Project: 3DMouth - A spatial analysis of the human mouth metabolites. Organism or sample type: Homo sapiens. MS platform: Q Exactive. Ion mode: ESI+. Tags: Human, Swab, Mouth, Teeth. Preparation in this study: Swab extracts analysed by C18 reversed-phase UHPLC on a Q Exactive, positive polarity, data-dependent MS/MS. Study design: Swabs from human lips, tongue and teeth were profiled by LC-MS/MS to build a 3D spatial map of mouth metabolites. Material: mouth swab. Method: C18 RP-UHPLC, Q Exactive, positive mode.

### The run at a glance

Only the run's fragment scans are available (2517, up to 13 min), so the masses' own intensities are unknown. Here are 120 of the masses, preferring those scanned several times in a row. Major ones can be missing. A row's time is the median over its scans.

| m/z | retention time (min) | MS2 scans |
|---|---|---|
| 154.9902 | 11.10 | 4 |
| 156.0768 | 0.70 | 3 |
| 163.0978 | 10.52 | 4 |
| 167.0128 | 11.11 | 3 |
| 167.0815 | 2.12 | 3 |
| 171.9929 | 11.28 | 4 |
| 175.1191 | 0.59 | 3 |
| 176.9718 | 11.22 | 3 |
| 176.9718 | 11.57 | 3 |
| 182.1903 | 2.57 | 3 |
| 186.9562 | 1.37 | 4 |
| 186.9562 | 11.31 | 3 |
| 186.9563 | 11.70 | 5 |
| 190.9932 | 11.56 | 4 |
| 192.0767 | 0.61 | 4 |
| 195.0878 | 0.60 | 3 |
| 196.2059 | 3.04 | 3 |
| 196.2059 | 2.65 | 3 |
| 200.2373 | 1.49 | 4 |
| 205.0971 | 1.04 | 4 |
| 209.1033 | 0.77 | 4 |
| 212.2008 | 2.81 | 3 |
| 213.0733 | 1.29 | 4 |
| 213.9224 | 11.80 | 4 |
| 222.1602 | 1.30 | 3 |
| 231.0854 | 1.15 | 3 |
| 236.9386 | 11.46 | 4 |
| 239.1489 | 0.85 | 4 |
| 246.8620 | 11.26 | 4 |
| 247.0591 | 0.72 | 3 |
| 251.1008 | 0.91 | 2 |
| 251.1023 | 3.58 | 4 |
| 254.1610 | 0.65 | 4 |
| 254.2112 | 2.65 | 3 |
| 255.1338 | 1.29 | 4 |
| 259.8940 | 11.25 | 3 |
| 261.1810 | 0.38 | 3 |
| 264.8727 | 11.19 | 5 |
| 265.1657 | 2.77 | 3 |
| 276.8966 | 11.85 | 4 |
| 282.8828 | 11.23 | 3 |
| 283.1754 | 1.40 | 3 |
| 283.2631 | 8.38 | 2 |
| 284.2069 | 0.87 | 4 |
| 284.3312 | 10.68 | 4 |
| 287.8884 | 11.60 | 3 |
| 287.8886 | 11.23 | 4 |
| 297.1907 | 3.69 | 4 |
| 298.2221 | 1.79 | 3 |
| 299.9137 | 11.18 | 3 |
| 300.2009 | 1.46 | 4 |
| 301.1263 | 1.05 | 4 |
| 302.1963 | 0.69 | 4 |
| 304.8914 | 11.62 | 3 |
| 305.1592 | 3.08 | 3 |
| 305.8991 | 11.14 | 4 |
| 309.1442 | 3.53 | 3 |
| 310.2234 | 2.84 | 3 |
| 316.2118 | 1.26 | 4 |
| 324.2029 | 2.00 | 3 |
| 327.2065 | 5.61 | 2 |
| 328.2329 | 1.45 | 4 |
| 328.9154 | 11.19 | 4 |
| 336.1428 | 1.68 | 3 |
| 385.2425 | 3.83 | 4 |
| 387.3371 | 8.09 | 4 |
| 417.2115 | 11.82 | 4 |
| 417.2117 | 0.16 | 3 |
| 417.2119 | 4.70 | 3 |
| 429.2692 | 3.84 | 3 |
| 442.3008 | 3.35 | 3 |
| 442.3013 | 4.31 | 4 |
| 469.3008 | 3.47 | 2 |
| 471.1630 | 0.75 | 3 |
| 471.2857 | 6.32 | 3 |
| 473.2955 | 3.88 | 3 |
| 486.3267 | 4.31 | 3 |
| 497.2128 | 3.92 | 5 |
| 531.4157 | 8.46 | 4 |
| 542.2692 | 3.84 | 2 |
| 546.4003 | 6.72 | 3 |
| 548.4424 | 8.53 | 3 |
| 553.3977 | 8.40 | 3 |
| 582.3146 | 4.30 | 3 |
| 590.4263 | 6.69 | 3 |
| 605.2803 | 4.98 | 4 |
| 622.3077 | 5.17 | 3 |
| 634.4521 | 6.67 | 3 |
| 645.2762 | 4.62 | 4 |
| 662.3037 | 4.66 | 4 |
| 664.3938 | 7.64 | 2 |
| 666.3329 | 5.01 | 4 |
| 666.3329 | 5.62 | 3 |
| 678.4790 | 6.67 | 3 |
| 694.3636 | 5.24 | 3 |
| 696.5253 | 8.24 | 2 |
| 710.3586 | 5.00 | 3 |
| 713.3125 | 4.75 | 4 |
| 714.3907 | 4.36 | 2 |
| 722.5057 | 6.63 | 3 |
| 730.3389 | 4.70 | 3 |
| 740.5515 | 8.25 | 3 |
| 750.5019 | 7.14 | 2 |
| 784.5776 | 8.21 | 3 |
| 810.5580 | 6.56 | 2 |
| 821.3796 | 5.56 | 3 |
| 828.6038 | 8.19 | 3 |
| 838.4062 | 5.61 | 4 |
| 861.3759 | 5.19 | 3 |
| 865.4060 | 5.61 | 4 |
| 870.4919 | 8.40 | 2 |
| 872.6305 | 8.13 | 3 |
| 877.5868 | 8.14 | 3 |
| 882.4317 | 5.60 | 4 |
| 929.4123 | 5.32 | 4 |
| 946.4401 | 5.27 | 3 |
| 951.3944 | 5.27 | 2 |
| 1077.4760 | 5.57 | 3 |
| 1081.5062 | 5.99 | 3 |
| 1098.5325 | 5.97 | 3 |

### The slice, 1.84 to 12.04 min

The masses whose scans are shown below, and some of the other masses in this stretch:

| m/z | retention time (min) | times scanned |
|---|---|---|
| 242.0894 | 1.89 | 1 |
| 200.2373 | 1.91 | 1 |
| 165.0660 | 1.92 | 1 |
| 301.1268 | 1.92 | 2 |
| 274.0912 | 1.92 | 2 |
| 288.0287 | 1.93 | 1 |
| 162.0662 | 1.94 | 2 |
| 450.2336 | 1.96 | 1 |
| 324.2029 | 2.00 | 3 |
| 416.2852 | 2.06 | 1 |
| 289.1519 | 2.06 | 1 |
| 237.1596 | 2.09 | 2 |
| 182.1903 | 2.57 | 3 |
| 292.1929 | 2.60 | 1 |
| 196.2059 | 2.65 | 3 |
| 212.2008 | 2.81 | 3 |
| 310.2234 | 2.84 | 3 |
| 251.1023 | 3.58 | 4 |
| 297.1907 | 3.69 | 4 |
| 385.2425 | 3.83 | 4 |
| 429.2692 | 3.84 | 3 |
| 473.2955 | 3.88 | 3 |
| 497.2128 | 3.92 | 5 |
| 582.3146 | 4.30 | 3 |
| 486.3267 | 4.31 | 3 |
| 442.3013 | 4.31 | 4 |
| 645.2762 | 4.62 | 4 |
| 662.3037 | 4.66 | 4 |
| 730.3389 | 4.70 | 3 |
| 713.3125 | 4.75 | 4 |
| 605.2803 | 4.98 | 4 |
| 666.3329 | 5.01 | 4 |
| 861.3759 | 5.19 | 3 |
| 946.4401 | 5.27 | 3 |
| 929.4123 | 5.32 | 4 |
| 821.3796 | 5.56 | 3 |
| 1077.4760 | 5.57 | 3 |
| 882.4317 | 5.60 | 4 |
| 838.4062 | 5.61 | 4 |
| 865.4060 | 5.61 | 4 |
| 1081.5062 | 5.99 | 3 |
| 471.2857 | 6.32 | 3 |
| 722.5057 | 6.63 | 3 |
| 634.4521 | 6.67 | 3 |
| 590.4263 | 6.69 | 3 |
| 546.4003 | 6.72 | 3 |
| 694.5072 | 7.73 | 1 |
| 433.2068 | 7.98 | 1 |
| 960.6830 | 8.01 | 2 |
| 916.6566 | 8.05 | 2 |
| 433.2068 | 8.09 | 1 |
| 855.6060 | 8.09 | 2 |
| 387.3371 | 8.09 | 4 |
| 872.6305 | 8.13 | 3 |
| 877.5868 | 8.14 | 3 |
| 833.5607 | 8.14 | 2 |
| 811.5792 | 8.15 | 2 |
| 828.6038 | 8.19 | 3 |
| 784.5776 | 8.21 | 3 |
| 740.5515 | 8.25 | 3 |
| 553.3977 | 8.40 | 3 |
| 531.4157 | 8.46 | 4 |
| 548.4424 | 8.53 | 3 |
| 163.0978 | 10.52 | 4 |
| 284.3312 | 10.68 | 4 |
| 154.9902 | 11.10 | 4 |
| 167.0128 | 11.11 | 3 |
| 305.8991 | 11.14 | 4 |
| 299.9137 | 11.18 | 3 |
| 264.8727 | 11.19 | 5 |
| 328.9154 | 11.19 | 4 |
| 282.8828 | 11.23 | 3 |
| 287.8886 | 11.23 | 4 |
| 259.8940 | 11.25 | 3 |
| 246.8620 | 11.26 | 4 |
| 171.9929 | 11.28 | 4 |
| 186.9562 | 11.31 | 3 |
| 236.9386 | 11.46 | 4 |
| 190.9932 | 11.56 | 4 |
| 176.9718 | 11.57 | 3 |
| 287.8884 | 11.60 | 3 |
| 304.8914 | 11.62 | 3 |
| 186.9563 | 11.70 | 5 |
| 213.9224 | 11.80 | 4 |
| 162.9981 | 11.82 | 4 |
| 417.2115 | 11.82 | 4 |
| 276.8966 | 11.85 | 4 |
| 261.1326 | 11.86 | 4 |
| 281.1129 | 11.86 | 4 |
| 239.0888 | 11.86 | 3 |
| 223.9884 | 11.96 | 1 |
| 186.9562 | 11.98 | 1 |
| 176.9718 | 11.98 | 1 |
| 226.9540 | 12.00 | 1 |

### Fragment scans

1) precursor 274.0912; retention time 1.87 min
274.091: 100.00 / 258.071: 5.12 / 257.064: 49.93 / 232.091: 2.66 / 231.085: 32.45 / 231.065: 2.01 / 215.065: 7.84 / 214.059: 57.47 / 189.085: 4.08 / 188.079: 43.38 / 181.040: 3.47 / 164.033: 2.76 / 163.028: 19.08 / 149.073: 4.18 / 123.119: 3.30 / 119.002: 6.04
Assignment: Tentative composition C10H13N5NaO3+. Estimated probability 0.59.
Peaks:
- 214.059: C9H9N3NaO2+
- 231.085: C9H12N4NaO2+
- 257.064: C10H10N4NaO3+
- 274.091: C10H13N5NaO3+ (precursor)

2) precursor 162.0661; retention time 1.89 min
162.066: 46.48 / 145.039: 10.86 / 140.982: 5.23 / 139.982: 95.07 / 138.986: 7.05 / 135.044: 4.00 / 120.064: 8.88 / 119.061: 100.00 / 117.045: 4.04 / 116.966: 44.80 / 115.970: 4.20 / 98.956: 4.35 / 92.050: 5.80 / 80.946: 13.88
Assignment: Likely formula C8H7N3O ([M+H]+, ion C8H8N3O+).

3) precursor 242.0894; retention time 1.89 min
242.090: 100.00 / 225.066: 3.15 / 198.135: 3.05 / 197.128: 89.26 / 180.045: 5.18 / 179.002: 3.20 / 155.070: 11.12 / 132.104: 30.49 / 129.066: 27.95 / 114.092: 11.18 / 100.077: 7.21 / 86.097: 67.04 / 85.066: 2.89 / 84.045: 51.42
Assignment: Composition C11H13N3NaO2+; not identified further. Another ion of the same compound would help confirm this.

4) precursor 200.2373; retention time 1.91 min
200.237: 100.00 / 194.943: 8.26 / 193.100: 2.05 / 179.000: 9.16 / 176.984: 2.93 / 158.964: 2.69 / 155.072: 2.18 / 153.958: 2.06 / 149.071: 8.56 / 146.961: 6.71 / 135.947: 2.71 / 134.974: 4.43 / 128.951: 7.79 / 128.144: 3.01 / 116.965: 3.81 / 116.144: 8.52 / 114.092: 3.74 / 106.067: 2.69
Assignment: Tentative composition C13H30N+.

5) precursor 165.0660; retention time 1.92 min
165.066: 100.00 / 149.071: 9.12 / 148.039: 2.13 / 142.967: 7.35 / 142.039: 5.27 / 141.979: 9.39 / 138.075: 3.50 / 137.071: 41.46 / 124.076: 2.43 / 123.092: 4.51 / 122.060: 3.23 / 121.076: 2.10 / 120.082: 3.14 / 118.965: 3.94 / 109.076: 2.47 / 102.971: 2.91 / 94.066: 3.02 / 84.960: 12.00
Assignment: Tentative composition C8H9N2O2+.

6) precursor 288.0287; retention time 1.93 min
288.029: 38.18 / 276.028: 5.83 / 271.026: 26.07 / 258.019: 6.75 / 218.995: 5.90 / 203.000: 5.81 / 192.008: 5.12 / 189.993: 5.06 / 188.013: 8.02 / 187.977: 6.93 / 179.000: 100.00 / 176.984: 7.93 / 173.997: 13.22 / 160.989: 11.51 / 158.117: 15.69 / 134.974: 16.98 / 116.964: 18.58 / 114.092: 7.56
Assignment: Probably not a sample metabolite as such: iron adduct ion, FeC10H16O6+. Estimated probability 0.79.

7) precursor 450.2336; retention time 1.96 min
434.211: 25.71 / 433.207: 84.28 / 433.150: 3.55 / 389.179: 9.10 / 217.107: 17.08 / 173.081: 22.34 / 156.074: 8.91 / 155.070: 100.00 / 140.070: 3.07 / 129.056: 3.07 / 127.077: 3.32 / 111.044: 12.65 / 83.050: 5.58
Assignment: Likely 1,4,7,14,17,20-hexaoxacyclohexacosane-8,13,21,26-tetrone, O=C1CCCCC(=O)OCCOCCOC(=O)CCCCC(=O)OCCOCCO1 (C20H32O10, [M+NH4]+). Estimated probability 0.74. Class: Carboxylic acids and derivatives.
Candidates for C20H32O10 [M+NH4]+, with the chance of each:
- 1,4,7,14,17,20-hexaoxacyclohexacosane-8,13,21,26-tetrone, O=C1CCCCC(=O)OCCOCCOC(=O)CCCCC(=O)OCCOCCO1: 0.74
- something else: 0.26
Peaks:
- 83.050: C5H7O+
- 111.044: C6H7O2+
- 217.107: C10H17O5+
- 389.179: C18H29O9+
- 433.207: C20H33O10+

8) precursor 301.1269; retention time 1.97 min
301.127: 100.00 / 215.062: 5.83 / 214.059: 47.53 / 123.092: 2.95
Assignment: Composition C12H22NaO7+; not identified further. Another ion of the same compound would help confirm this.

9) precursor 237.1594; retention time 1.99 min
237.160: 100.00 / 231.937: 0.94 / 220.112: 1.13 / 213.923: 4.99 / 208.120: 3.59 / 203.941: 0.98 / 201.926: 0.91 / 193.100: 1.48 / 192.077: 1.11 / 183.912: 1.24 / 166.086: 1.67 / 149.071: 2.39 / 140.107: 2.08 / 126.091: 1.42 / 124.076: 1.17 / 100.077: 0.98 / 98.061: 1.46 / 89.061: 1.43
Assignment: Tentative composition C13H21N2O2+. The call may need more than this one scan.

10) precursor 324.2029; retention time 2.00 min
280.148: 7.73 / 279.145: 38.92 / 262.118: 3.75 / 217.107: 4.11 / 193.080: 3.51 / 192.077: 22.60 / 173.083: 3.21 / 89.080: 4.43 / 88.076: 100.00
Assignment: Tentative composition C14H30NO7+. A better scan would help confirm this. Estimated probability 0.66.
Peaks:
- 279.145: C12H23O7+

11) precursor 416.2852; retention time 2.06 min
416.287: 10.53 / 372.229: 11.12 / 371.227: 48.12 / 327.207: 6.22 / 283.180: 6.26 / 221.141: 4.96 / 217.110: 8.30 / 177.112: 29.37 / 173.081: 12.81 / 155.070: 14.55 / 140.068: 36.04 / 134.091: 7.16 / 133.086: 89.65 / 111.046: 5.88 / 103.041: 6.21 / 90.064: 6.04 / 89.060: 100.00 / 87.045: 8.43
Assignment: Likely formula C18H38O9 ([M+NH4]+, ion C18H42NO9+). A better scan would help confirm this. Estimated probability 0.77.
Candidates for C18H38O9 [M+NH4]+, with the chance of each:
- 3,6,9,12,15,18,21,24-octaoxahexacosan-1-ol, CCOCCOCCOCCOCCOCCOCCOCCOCCO: 0.30
- something else: 0.70
Peaks:
- 87.045: C4H7O2+
- 89.060: C4H9O2+
- 177.112: C8H17O4+
- 371.227: C16H35O9+
- 416.287: C18H42NO9+ (precursor)

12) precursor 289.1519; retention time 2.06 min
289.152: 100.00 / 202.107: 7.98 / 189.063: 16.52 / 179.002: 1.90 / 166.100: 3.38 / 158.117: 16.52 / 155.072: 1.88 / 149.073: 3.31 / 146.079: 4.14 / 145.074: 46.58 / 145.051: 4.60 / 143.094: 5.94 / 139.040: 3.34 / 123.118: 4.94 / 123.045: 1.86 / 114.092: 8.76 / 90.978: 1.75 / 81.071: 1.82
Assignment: Tentative composition C14H22N2NaO3+. Another ion of the same compound would help confirm this. Estimated probability 0.84.
Peaks:
- 114.092: C6H12NO+
- 123.045: C7H7O2+
- 145.074: C7H10N2Na+
- 158.117: C8H16NO2+
- 189.063: C8H10N2NaO2+
- 202.107: C10H15N2NaO+•
- 289.152: C14H22N2NaO3+ (precursor)

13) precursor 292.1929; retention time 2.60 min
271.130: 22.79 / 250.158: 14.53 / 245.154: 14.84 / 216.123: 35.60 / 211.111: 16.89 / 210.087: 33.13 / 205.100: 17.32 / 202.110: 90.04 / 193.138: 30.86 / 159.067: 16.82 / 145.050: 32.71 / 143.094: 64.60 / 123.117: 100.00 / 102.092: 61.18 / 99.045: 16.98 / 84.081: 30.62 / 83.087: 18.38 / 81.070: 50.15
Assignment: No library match. No formula scored well. Small ions: 102.092 C5H12NO+, 84.081 C5H10N+, 81.070 C6H9+. Possible markers: 84.081 (lysine or pipecolate immonium).

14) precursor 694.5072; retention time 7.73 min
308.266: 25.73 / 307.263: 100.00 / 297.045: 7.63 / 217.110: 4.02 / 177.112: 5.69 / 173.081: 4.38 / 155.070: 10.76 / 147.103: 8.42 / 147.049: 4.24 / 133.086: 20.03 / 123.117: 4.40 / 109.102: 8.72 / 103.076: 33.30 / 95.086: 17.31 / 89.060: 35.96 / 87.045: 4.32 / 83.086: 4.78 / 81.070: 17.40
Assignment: Likely formula C36H68O11 ([M+NH4]+, ion C36H72NO11+). Estimated probability 0.89.
Candidates for C36H68O11 [M+NH4]+, with the chance of each:
- CCCCCC=CCC=CCCCCCCCC(=O)OCCOCCOCCOCCOCCOCCOCCOCCOCCO (in silico): 0.22
- something else: 0.78
Peaks:
- 81.070: C6H9+
- 83.086: C6H11+
- 87.045: C4H7O2+
- 89.060: C4H9O2+
- 95.086: C7H11+
- 103.076: C5H11O2+
- 109.102: C8H13+
- 123.117: C9H15+
- 177.112: C8H17O4+
- 297.045: C9H13O11+
- 307.263: C20H35O2+

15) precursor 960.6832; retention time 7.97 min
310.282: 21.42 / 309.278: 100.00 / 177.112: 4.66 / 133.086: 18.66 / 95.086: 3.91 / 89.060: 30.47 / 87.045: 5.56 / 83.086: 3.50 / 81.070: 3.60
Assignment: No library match. No formula scored well. Small ions: 89.060 C4H9O2+, 87.045 C4H7O2+. Possible markers: 89.060 (polyethylene glycol unit).

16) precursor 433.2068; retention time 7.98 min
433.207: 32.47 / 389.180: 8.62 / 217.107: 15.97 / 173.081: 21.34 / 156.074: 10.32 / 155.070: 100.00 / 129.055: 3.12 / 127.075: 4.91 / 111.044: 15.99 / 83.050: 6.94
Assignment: [M+H]+ of C20H32O10; best candidate, uncertain: 1,4,7,14,17,20-hexaoxacyclohexacosane-8,13,21,26-tetrone, O=C1CCCCC(=O)OCCOCCOC(=O)CCCCC(=O)OCCOCCO1. Estimated probability 0.67.
Candidates for C20H32O10 [M+H]+, with the chance of each:
- 1,4,7,14,17,20-hexaoxacyclohexacosane-8,13,21,26-tetrone, O=C1CCCCC(=O)OCCOCCOC(=O)CCCCC(=O)OCCOCCO1: 0.67
- something else: 0.33
Peaks:
- 83.050: C5H7O+
- 111.044: C6H7O2+
- 127.075: C7H11O2+
- 217.107: C10H17O5+
- 389.180: C18H29O9+
- 433.207: C20H33O10+ (precursor)

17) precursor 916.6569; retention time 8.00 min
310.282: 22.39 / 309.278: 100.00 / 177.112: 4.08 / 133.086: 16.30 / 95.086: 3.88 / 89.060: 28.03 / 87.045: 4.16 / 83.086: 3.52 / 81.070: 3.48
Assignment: Likely CCCCCCCCC=CCCCCCCCC(=O)OCCOCCOCCOCCOCCOCCOCCOCCOCCOCCOCCOCCOCCOCCO or a close isomer (C46H90O16, [M+NH4]+). Estimated probability 0.74.
Peaks:
- 87.045: C4H7O2+
- 89.060: C4H9O2+
- 177.112: C8H17O4+
- 309.278: C20H37O2+

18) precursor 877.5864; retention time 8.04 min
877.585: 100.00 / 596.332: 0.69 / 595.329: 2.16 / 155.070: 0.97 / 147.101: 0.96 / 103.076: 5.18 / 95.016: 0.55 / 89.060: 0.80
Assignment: Likely formula C44H86O15 ([M+Na]+, ion C44H86NaO15+). Another ion of the same compound would help confirm this. Estimated probability 0.86.
Peaks:
- 89.060: C4H9O2+
- 103.076: C5H11O2+
- 147.101: C7H15O3+
- 595.329: C26H52NaO13+
- 877.585: C44H86NaO15+ (precursor)

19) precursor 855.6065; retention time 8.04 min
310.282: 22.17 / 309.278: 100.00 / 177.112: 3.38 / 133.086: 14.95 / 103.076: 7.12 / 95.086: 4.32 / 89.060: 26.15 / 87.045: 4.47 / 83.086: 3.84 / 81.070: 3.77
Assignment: Comes out with scan 18, and together they fit one molecule, C44H86O15, as [M+Na]+ there and [M+H]+ here. That would make the ion C44H87O15+.
Candidates for C44H86O15 [M+H]+, with the chance of each:
- CCCCCCCCC=CCCCCCCCC(=O)OCCOCCOCCOCCOCCOCCOCCOCCOCCOCCOCCOCCOCCO (in silico): 0.19
- something else: 0.81
Peaks:
- 87.045: C4H7O2+
- 89.060: C4H9O2+
- 95.086: C7H11+
- 103.076: C5H11O2+
- 309.278: C20H37O2+

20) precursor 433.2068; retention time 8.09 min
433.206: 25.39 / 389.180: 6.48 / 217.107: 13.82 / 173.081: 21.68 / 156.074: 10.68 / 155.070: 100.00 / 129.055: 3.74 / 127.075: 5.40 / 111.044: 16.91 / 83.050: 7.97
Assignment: [M+H]+ of C20H32O10; best candidate, uncertain: 1,4,7,14,17,20-hexaoxacyclohexacosane-8,13,21,26-tetrone, O=C1CCCCC(=O)OCCOCCOC(=O)CCCCC(=O)OCCOCCO1. Estimated probability 0.67. Class: Carboxylic acids and derivatives.
Candidates for C20H32O10 [M+H]+, with the chance of each:
- 1,4,7,14,17,20-hexaoxacyclohexacosane-8,13,21,26-tetrone, O=C1CCCCC(=O)OCCOCCOC(=O)CCCCC(=O)OCCOCCO1: 0.67
- something else: 0.33
Peaks:
- 83.050: C5H7O+
- 111.044: C6H7O2+
- 127.075: C7H11O2+
- 217.107: C10H17O5+
- 389.180: C18H29O9+
- 433.206: C20H33O10+ (precursor)

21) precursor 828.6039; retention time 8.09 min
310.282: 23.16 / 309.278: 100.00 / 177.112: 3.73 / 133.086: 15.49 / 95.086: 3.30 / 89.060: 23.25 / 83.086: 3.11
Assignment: [M+NH4]+ of C42H82O14; a weak lead is CCCCCCCCC=CCCCCCCCC(=O)OCCOCCOCCOCCOCCOCCOCCOCCOCCOCCOCCOCCO or something close to it. Estimated probability 0.69.
Peaks:
- 89.060: C4H9O2+
- 309.278: C20H37O2+

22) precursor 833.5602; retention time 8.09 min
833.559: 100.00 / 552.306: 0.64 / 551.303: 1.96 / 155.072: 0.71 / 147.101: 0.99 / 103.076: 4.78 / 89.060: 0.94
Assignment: Comes out with scan 21, and the two masses fit one molecule, C42H82O14, as [M+NH4]+ there and [M+Na]+ here. [M+Na]+ of C42H82O14; a weak lead is CCCCCCCCC=CCCCCCCCC(=O)OCCOCCOCCOCCOCCOCCOCCOCCOCCOCCOCCOCCO or something close to it. Another ion of the same compound would help confirm this. Estimated probability 0.62.
Peaks:
- 89.060: C4H9O2+
- 103.076: C5H11O2+
- 147.101: C7H15O3+
- 551.303: C24H48NaO12+
- 833.559: C42H82NaO14+ (precursor)

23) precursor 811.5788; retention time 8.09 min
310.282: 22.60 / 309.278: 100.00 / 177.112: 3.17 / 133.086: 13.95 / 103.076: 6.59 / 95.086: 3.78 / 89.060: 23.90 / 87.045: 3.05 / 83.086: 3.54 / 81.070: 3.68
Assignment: Appears at about the same time as scan 21, and the two masses fit one molecule, C42H82O14, as [M+NH4]+ there and [M+H]+ here. [M+H]+ of C42H82O14; a weak lead is CCCCCCCCC=CCCCCCCCC(=O)OCCOCCOCCOCCOCCOCCOCCOCCOCCOCCOCCOCCO or something close to it. Estimated probability 0.63.
Peaks:
- 89.060: C4H9O2+
- 103.076: C5H11O2+
- 309.278: C20H37O2+

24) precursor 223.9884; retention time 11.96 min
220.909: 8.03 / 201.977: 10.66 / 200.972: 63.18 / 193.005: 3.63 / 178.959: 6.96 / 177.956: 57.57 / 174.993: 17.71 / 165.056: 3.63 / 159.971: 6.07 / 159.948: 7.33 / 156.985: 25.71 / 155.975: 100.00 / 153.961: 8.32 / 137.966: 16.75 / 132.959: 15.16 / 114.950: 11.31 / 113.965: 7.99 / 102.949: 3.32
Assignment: Reads as inorganic or metal-containing ion. Estimated probability 0.80.

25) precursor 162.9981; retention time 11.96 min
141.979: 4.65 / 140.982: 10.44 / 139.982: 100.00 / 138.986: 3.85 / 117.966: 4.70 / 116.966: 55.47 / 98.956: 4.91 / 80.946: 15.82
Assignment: Reads as inorganic or metal-containing ion. Estimated probability 0.80.

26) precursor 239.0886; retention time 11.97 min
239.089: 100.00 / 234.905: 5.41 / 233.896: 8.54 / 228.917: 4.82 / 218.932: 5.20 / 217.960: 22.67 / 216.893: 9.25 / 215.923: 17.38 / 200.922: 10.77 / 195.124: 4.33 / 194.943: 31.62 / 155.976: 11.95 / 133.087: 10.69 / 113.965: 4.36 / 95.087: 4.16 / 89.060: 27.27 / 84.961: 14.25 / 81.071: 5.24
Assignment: Tentative composition C10H16NaO5+. Another ion of the same compound would help confirm this.

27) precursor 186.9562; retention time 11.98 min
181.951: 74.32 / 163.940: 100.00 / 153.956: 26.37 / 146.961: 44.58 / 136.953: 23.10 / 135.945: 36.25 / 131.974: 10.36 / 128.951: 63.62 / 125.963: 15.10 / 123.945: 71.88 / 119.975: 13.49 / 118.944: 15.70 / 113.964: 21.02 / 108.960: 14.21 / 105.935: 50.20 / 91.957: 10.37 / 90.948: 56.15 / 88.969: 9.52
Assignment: Reads as inorganic or metal-containing ion. Estimated probability 0.80.

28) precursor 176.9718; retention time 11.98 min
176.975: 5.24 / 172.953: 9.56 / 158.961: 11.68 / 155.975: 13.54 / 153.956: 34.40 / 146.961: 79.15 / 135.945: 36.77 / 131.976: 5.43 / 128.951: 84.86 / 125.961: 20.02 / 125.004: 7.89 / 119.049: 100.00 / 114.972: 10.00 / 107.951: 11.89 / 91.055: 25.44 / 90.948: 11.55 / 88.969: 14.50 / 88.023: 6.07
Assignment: Reads as inorganic or metal-containing ion. Estimated probability 0.80.

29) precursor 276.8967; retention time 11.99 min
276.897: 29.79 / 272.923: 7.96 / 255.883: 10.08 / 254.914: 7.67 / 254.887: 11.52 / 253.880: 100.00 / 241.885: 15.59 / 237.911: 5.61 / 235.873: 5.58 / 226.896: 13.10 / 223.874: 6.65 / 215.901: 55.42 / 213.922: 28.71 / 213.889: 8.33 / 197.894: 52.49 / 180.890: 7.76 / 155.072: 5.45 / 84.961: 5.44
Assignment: Reads as inorganic or metal-containing ion. Estimated probability 0.80.

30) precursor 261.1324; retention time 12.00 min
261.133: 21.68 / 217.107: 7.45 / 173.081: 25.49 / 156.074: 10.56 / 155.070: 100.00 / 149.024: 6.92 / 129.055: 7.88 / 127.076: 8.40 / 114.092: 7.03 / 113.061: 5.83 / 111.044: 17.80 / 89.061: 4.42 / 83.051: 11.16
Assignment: Probably not a sample metabolite as such: magnesium adduct ion, MgC12H19N3O2+. Estimated probability 0.65.

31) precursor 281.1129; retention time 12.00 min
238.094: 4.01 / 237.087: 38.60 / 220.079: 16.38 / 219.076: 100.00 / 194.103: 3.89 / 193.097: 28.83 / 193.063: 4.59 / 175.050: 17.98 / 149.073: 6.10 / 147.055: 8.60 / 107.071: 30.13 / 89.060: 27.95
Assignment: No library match. Candidate ion formulas, none certain: C13H17N2O5+ 0.54. The first would be C13H16N2O5 as [M+H]+. Under C13H17N2O5+: assigned product ions: 237.087 C11H13N2O4+, 219.076 C11H11N2O3+, 193.097 C10H13N2O2+, 175.050 C9H7N2O2+, 147.055 C8H7N2O+, 107.071 C4H11O3+, 89.060 C4H9O2+.

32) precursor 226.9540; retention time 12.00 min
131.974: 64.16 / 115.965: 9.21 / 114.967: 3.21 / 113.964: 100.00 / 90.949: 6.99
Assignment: Reads as salt cluster ion. Estimated probability 0.80.

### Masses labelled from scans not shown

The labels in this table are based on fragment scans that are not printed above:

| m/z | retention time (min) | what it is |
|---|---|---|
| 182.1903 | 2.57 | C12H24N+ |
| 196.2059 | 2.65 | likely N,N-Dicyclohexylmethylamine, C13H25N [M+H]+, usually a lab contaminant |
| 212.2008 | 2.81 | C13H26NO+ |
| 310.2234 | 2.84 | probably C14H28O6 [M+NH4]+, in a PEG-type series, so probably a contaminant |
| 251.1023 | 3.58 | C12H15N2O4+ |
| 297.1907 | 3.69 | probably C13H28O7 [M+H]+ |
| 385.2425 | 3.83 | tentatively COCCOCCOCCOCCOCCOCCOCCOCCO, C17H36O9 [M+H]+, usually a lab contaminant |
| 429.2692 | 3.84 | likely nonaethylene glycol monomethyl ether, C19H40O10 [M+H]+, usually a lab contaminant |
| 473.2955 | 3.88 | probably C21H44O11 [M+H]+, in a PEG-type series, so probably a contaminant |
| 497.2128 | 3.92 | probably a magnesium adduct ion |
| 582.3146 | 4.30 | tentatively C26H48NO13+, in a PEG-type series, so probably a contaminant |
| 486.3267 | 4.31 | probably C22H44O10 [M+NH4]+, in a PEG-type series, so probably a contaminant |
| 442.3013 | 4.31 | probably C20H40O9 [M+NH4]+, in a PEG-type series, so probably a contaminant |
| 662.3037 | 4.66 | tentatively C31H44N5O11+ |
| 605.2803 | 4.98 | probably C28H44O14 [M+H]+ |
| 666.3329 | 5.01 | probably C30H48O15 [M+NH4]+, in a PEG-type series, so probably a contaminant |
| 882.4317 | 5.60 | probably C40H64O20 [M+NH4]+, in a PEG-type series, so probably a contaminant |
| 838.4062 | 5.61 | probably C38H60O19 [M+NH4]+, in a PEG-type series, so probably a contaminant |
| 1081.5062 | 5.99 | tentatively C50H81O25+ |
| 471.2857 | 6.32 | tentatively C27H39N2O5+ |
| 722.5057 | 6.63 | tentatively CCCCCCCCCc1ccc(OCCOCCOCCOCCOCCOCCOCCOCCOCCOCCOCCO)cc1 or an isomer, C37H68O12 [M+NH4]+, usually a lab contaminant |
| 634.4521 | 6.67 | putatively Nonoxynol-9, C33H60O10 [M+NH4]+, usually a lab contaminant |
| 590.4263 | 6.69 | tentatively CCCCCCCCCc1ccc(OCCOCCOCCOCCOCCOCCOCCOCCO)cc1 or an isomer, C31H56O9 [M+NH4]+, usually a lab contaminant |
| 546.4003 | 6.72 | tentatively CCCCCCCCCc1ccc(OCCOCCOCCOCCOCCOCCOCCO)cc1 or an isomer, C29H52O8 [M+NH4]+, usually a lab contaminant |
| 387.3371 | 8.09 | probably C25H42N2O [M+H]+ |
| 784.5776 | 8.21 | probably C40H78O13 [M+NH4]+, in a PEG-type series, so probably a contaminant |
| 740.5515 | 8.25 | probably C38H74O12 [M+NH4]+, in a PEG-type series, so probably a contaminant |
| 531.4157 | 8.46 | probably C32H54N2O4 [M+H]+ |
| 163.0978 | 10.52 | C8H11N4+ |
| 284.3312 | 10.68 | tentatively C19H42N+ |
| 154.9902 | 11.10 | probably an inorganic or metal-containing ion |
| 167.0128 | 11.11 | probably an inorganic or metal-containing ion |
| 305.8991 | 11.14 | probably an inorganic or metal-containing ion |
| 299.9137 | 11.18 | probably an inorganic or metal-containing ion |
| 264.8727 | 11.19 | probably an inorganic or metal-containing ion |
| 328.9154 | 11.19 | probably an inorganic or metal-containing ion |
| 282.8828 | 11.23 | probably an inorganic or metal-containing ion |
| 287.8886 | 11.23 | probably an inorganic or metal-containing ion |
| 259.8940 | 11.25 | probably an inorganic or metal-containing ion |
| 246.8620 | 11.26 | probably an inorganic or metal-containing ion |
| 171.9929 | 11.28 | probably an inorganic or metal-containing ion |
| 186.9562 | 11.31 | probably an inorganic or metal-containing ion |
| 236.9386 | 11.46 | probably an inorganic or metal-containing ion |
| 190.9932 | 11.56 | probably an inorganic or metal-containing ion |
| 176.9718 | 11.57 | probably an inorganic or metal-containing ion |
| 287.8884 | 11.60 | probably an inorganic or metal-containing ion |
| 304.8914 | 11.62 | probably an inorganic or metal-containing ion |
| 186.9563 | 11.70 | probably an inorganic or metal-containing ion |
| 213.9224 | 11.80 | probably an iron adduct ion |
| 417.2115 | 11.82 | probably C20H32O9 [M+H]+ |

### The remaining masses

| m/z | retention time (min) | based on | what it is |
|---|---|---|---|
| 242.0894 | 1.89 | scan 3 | probably C11H13N3NaO2+ |
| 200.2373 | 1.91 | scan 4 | tentatively C13H30N+ |
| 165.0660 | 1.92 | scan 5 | tentatively C8H9N2O2+ |
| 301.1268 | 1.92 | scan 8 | probably C12H22NaO7+ |
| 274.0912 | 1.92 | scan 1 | tentatively C10H13N5NaO3+ |
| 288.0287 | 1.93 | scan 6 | probably an iron adduct ion |
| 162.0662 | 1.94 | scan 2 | probably C8H7N3O [M+H]+ |
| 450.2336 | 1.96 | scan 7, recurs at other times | likely 1,4,7,14,17,20-hexaoxacyclohexacosane-8,13,21,26-tetrone, C20H32O10 [M+NH4]+, usually a lab contaminant (perhaps background, or a peak's tail) |
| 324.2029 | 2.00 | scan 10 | tentatively C14H30NO7+ |
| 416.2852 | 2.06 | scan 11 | probably C18H38O9 [M+NH4]+, in a PEG-type series, so probably a contaminant |
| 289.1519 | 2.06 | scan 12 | tentatively C14H22N2NaO3+ |
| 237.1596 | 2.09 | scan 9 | tentatively C13H21N2O2+ |
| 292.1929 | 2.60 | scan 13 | not assigned |
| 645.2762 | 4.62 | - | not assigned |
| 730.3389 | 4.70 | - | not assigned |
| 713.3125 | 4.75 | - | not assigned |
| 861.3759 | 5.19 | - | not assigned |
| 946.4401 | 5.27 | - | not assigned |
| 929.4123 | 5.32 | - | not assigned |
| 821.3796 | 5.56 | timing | probably [M+H]+ of the molecule that gives 838.4062 (C38H60O19), in a PEG-type series, so probably a contaminant |
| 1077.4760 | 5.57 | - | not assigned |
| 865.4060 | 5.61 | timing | probably [M+H]+ of the molecule that gives 882.4317 (C40H64O20), in a PEG-type series, so probably a contaminant |
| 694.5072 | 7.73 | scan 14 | probably C36H68O11 [M+NH4]+ |
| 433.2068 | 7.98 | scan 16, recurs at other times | tentatively 1,4,7,14,17,20-hexaoxacyclohexacosane-8,13,21,26-tetrone, C20H32O10 [M+H]+, usually a lab contaminant (perhaps background, or a peak's tail) |
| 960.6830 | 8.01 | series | probably a PEG-type polymer or detergent, one of a series with steps of C2H4O |
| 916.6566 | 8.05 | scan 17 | likely CCCCCCCCC=CCCCCCCCC(=O)OCCOCCOCCOCCOCCOCCOCCOCCOCCOCCOCCOCCOCCOCCO or an isomer, C46H90O16 [M+NH4]+, usually a lab contaminant |
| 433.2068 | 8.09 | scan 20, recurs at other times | tentatively 1,4,7,14,17,20-hexaoxacyclohexacosane-8,13,21,26-tetrone, C20H32O10 [M+H]+, usually a lab contaminant (perhaps background, or a peak's tail) |
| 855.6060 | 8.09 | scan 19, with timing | probably [M+H]+ of the molecule that gives 877.5868 (C44H86O15) |
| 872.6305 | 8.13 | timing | probably [M+NH4]+ of the molecule that gives 877.5868 (C44H86O15) |
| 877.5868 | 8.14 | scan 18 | probably C44H86O15 [M+Na]+ |
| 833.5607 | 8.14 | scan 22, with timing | probably [M+Na]+ of the molecule that gives 811.5792 (C42H82O14), usually a lab contaminant |
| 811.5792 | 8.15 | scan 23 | tentatively CCCCCCCCC=CCCCCCCCC(=O)OCCOCCOCCOCCOCCOCCOCCOCCOCCOCCOCCOCCO or an isomer, C42H82O14 [M+H]+, usually a lab contaminant |
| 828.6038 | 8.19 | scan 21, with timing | probably [M+NH4]+ of the molecule that gives 811.5792 (C42H82O14), usually a lab contaminant |
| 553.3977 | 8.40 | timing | probably [M+Na]+ of the molecule that gives 531.4157 (C32H54N2O4) |
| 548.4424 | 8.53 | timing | probably [M+NH4]+ of the molecule that gives 531.4157 (C32H54N2O4) |
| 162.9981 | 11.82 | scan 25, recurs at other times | probably an inorganic or metal-containing ion (perhaps background, or a peak's tail) |
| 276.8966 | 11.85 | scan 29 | probably an inorganic or metal-containing ion |
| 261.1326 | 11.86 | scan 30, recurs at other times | probably a magnesium adduct ion (perhaps background, or a peak's tail) |
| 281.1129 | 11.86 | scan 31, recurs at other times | not assigned (perhaps background, or a peak's tail) |
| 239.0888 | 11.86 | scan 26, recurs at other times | tentatively C10H16NaO5+ (perhaps background, or a peak's tail) |
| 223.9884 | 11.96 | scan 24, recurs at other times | probably an inorganic or metal-containing ion (perhaps background, or a peak's tail) |
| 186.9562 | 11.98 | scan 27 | probably an inorganic or metal-containing ion |
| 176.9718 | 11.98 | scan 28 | probably an inorganic or metal-containing ion |
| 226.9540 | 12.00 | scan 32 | probably a salt cluster ion |

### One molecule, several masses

- At 5.60 min, 2 masses probably come from one molecule, C40H64O20, in a PEG-type series, so probably a contaminant: 882.4317 [M+NH4]+ and 865.4060 [M+H]+.
- At 5.61 min, 2 masses probably come from one molecule, C38H60O19, in a PEG-type series, so probably a contaminant: 838.4062 [M+NH4]+ and 821.3796 [M+H]+.
- At 8.14 min, 3 masses probably come from one molecule, C44H86O15: 877.5868 [M+Na]+, 855.6060 [M+H]+ and 872.6305 [M+NH4]+.
- At 8.15 min, 3 masses probably come from one molecule, tentatively CCCCCCCCC=CCCCCCCCC(=O)OCCOCCOCCOCCOCCOCCOCCOCCOCCOCCOCCOCCO or an isomer (C42H82O14), usually a lab contaminant: 811.5792 [M+H]+, 833.5607 [M+Na]+ and 828.6038 [M+NH4]+.
- At 8.46 min, 3 masses probably come from one molecule, C32H54N2O4: 531.4157 [M+H]+, 553.3977 [M+Na]+ and 548.4424 [M+NH4]+.